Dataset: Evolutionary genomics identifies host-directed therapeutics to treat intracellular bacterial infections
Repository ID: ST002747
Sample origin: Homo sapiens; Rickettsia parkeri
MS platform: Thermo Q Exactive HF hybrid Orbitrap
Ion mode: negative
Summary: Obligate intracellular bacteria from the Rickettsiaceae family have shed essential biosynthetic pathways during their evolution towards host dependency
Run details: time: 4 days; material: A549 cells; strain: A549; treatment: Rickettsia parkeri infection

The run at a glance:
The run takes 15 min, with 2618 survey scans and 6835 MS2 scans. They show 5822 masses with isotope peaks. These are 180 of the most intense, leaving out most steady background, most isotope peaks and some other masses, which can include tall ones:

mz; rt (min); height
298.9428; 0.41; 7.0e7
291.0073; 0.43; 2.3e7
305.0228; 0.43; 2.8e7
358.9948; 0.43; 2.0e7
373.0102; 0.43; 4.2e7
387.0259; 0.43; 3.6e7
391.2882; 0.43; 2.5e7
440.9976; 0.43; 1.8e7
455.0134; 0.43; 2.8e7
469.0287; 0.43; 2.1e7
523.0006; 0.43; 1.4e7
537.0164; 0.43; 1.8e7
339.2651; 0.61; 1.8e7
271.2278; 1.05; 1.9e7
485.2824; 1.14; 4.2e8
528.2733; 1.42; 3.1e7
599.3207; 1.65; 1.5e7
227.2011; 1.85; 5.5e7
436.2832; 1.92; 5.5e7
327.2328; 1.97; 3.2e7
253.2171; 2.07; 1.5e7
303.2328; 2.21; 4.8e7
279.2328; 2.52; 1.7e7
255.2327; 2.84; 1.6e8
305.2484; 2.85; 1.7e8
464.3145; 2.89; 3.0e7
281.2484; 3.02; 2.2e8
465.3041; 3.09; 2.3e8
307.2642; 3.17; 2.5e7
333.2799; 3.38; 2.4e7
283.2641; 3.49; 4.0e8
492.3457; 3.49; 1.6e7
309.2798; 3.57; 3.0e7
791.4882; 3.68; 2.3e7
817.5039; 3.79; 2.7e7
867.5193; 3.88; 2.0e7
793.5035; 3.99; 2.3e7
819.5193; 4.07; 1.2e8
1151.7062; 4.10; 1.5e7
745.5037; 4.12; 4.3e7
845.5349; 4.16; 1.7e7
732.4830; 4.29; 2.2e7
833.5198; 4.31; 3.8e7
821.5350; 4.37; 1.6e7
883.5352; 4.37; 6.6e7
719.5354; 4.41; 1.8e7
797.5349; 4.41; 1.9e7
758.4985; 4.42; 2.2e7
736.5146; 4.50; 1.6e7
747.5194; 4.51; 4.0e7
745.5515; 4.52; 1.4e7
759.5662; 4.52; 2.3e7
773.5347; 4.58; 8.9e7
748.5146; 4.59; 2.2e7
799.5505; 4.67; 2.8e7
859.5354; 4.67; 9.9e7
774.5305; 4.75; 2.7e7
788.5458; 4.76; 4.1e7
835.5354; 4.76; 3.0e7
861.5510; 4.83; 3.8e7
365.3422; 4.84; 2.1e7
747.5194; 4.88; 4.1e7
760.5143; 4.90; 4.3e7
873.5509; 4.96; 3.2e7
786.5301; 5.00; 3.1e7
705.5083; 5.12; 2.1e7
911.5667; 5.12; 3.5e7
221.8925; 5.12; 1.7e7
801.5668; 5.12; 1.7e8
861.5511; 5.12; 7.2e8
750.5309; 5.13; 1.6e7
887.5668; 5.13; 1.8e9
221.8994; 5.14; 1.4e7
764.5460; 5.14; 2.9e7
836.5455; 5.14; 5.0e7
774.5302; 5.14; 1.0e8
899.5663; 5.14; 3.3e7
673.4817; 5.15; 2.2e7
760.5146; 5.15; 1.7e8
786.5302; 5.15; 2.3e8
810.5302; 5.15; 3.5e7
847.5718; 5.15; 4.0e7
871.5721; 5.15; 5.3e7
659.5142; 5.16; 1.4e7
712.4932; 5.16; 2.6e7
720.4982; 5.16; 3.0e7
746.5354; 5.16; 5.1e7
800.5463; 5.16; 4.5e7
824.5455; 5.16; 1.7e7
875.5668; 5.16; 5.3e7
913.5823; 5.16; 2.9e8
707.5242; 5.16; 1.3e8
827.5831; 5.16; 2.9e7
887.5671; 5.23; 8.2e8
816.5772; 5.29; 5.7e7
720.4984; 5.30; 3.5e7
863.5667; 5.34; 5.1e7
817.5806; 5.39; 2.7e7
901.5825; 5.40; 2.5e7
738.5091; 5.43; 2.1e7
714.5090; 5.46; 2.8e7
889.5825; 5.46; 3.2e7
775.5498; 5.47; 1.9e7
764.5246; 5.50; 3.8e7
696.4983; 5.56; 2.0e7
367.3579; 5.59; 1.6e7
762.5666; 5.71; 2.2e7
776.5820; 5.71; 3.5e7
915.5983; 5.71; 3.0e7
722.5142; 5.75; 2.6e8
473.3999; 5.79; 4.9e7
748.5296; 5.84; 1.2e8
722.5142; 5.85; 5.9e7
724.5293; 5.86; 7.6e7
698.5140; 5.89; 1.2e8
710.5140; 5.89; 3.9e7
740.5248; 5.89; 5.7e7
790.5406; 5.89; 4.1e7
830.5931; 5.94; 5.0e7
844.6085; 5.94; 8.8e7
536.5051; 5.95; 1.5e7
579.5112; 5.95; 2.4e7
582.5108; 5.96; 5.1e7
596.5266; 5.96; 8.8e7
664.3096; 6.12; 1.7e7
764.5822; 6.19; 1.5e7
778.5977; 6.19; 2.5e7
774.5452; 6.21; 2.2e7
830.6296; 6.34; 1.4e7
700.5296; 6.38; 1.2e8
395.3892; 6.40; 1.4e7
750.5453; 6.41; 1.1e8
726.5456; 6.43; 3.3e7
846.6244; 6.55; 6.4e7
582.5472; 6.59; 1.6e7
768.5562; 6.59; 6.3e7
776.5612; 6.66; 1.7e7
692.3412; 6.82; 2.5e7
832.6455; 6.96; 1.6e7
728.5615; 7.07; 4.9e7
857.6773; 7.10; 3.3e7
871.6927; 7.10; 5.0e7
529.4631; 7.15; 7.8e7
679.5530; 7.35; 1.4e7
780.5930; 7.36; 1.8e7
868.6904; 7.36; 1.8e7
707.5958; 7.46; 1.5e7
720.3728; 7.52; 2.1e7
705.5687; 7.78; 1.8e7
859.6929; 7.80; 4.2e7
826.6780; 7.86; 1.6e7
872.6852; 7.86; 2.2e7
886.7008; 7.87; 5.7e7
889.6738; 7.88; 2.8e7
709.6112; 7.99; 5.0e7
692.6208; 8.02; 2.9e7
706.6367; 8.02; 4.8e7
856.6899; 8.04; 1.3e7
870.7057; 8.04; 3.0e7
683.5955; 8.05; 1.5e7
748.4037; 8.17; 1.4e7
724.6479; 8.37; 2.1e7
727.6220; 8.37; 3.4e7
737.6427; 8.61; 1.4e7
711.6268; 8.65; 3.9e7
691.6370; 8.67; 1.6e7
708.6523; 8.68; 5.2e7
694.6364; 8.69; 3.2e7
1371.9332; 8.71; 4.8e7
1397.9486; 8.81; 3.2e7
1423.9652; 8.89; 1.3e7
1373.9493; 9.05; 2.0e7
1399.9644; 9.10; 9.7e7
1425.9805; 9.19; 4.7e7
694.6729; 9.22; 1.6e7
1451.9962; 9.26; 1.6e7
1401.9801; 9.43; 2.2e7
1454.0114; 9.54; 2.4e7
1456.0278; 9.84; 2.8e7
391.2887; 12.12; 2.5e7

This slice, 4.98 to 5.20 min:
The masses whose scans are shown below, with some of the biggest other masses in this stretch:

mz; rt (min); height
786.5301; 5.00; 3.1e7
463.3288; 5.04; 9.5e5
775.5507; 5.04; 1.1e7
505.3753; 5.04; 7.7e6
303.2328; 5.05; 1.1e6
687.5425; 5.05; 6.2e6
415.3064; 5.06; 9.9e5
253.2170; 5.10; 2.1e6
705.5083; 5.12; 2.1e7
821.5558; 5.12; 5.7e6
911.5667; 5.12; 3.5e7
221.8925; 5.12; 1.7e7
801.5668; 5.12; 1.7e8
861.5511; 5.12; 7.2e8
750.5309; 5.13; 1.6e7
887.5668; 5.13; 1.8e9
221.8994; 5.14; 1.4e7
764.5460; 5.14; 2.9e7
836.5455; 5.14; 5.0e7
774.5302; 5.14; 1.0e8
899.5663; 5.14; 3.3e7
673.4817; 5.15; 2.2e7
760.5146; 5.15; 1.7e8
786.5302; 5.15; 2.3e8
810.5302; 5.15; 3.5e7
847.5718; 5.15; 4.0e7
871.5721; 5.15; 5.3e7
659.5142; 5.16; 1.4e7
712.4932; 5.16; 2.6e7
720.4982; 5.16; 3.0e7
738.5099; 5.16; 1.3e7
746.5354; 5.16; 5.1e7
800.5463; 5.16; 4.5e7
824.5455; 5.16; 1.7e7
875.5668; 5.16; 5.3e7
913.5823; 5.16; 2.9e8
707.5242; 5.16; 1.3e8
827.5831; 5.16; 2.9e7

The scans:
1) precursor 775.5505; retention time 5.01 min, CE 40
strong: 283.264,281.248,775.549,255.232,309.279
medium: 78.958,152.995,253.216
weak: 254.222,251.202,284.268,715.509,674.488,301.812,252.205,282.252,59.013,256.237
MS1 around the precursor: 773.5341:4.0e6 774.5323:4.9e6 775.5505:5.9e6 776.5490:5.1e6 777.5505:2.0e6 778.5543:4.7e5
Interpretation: phosphatidylglycerol (or its isomer BMP); PG 36:1; C42H81O10P; [M-H]-.
Fragment ions: 775.549: precursor; 309.279: C20H37O2-; 283.264: C18H35O2-; 281.248: C18H33O2-; 255.232: C16H31O2-; 253.216: C16H29O2-; 251.202: C16H27O2-; 152.995: C3H6O5P-

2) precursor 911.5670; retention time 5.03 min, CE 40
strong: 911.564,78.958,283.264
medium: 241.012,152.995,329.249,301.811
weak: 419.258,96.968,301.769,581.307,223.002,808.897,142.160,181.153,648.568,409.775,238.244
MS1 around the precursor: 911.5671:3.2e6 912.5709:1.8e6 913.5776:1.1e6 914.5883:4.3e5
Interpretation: PI 18:0_22:5, C49H85O13P, [M-H]-; phosphatidylinositol by its class-specific fragments.
Fragment ions: 911.564: precursor; 419.258: C28H35O3-; 283.264: C18H35O2-; 241.012: C6H10O8P-; 152.995: C3H6O5P-

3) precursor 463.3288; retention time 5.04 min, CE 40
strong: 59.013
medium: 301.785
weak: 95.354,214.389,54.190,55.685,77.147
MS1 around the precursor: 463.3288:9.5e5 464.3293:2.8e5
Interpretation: Ion formula probably C24H47O8-. A better scan would help confirm this.

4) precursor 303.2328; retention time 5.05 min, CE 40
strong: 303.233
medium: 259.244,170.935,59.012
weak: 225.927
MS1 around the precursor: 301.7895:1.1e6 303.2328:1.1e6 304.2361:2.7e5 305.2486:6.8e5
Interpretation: The ion is C20H31O2-. A better scan would help confirm this.

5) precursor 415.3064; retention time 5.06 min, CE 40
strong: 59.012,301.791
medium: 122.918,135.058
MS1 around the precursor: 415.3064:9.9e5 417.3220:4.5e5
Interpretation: Ion formula probably C23H43O6-. A better scan would help confirm this.

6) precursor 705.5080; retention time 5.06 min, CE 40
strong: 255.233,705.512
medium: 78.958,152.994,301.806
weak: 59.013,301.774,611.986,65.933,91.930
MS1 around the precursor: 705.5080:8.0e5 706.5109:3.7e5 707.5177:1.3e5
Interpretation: Formula candidates: C40H69N2O8-, score 0.18.

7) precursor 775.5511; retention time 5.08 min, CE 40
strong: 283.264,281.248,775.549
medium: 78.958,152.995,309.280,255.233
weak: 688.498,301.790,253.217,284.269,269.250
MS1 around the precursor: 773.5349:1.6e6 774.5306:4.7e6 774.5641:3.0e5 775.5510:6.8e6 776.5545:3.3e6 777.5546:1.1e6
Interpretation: phosphatidylglycerol (or its isomer BMP); PG 18:0_18:1; C42H81O10P; [M-H]-.
Fragment ions: 775.549: precursor; 309.280: C20H37O2-; 283.264: C18H35O2-; 281.248: C18H33O2-; 255.233: C16H31O2-; 253.217: C16H29O2-

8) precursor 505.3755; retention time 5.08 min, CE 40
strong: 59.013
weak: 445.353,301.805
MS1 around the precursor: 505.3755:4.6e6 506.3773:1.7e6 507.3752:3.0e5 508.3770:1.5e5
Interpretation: Ion formula probably C27H53O8-. A better scan would help confirm this.

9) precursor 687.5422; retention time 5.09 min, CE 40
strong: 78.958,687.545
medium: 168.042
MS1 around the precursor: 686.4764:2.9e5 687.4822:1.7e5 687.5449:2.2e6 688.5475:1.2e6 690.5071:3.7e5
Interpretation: Reads as inorganic or metal-containing ion.

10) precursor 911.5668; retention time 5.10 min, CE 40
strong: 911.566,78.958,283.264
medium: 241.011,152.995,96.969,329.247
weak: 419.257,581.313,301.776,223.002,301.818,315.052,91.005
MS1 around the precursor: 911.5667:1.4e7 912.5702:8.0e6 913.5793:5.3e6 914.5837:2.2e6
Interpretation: The fragments point to phosphatidylinositol: PI 18:0_22:5, C49H85O13P, [M-H]-.
Fragment ions: 911.566: precursor; 283.264: C18H35O2-; 241.011: C6H10O8P-; 223.002: C6H8O7P-; 96.969: H2O4P-

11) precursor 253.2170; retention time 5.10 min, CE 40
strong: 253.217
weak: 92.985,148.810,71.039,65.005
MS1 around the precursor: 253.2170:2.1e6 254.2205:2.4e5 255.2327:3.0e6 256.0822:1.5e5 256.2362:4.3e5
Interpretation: Ion formula probably C16H29O2-. A better scan would help confirm this.

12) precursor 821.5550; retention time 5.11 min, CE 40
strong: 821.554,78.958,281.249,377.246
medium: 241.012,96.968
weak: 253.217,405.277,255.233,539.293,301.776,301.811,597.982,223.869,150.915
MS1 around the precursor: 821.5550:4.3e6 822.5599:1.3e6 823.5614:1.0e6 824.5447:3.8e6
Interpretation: The ion is C43H82O12P-.
Fragment ions: 821.554: precursor; 405.277: C21H42O5P-; 377.246: C19H38O5P-; 281.249: C18H33O2-; 255.233: C16H31O2-; 253.217: C16H29O2-; 241.012: C6H10O8P-

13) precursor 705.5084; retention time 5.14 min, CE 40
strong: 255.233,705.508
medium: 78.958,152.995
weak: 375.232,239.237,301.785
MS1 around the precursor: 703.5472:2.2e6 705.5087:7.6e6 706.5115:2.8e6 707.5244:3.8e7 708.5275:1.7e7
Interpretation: Ion formula probably C38H74O9P-.
Fragment ions: 705.508: precursor; 375.232: C26H31O2-; 255.233: C16H31O2-; 239.237: C16H31O-; 152.995: C3H6O5P-

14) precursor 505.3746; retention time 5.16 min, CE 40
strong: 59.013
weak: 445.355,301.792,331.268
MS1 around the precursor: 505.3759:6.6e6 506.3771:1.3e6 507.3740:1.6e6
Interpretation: Ion formula probably C27H53O8-. A better scan would help confirm this.

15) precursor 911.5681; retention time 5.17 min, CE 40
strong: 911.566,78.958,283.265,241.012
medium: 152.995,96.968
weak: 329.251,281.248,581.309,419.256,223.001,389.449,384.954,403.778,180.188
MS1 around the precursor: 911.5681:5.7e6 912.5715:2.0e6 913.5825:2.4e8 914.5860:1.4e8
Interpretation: The ion is C49H84O13P-.

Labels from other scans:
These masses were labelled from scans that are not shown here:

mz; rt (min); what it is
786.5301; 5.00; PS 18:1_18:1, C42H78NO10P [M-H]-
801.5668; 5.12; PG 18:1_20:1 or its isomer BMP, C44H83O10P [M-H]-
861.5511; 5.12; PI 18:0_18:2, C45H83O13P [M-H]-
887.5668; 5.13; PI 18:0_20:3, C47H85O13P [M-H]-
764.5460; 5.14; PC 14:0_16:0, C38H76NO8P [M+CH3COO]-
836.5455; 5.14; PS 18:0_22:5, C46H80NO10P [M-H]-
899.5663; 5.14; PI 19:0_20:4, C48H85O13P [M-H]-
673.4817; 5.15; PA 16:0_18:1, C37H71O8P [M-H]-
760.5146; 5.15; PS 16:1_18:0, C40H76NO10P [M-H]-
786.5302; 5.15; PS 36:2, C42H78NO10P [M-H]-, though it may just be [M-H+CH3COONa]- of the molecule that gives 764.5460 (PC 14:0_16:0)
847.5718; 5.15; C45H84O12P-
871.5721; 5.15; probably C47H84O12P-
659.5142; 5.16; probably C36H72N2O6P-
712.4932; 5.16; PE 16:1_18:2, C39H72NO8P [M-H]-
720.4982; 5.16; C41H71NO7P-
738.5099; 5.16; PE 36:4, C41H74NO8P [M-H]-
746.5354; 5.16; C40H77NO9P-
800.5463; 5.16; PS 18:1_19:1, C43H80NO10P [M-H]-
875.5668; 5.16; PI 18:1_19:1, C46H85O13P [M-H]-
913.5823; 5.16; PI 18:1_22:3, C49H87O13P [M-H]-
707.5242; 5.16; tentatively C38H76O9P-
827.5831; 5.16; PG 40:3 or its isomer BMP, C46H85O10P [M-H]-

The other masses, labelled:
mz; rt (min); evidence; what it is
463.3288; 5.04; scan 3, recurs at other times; tentatively C24H47O8- (perhaps background, or a peak's tail)
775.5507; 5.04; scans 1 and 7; PG 36:1 or its isomer BMP, C42H81O10P [M-H]-
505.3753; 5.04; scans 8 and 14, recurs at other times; tentatively C27H53O8- (perhaps background, or a peak's tail)
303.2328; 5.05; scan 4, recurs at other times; probably C20H31O2- (perhaps background, or a peak's tail)
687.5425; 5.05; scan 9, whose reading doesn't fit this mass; unlabelled
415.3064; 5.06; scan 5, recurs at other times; tentatively C23H43O6- (perhaps background, or a peak's tail)
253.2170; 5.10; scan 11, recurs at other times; tentatively C16H29O2- (perhaps background, or a peak's tail)
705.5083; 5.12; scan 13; tentatively C38H74O9P-
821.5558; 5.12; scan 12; C43H82O12P-
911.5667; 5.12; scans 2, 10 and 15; PI 18:0_22:5, C49H85O13P [M-H]-
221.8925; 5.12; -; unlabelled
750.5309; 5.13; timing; probably [M+HCOO]- of the molecule that gives 764.5460 (PC 14:0_16:0)
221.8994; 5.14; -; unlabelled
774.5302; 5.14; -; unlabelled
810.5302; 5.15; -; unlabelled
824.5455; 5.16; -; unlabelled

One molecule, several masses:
- At 5.14 min, 2 masses probably come from one molecule, PC 14:0_16:0 (C38H76NO8P): 764.5460 [M+CH3COO]- and 750.5309 [M+HCOO]-.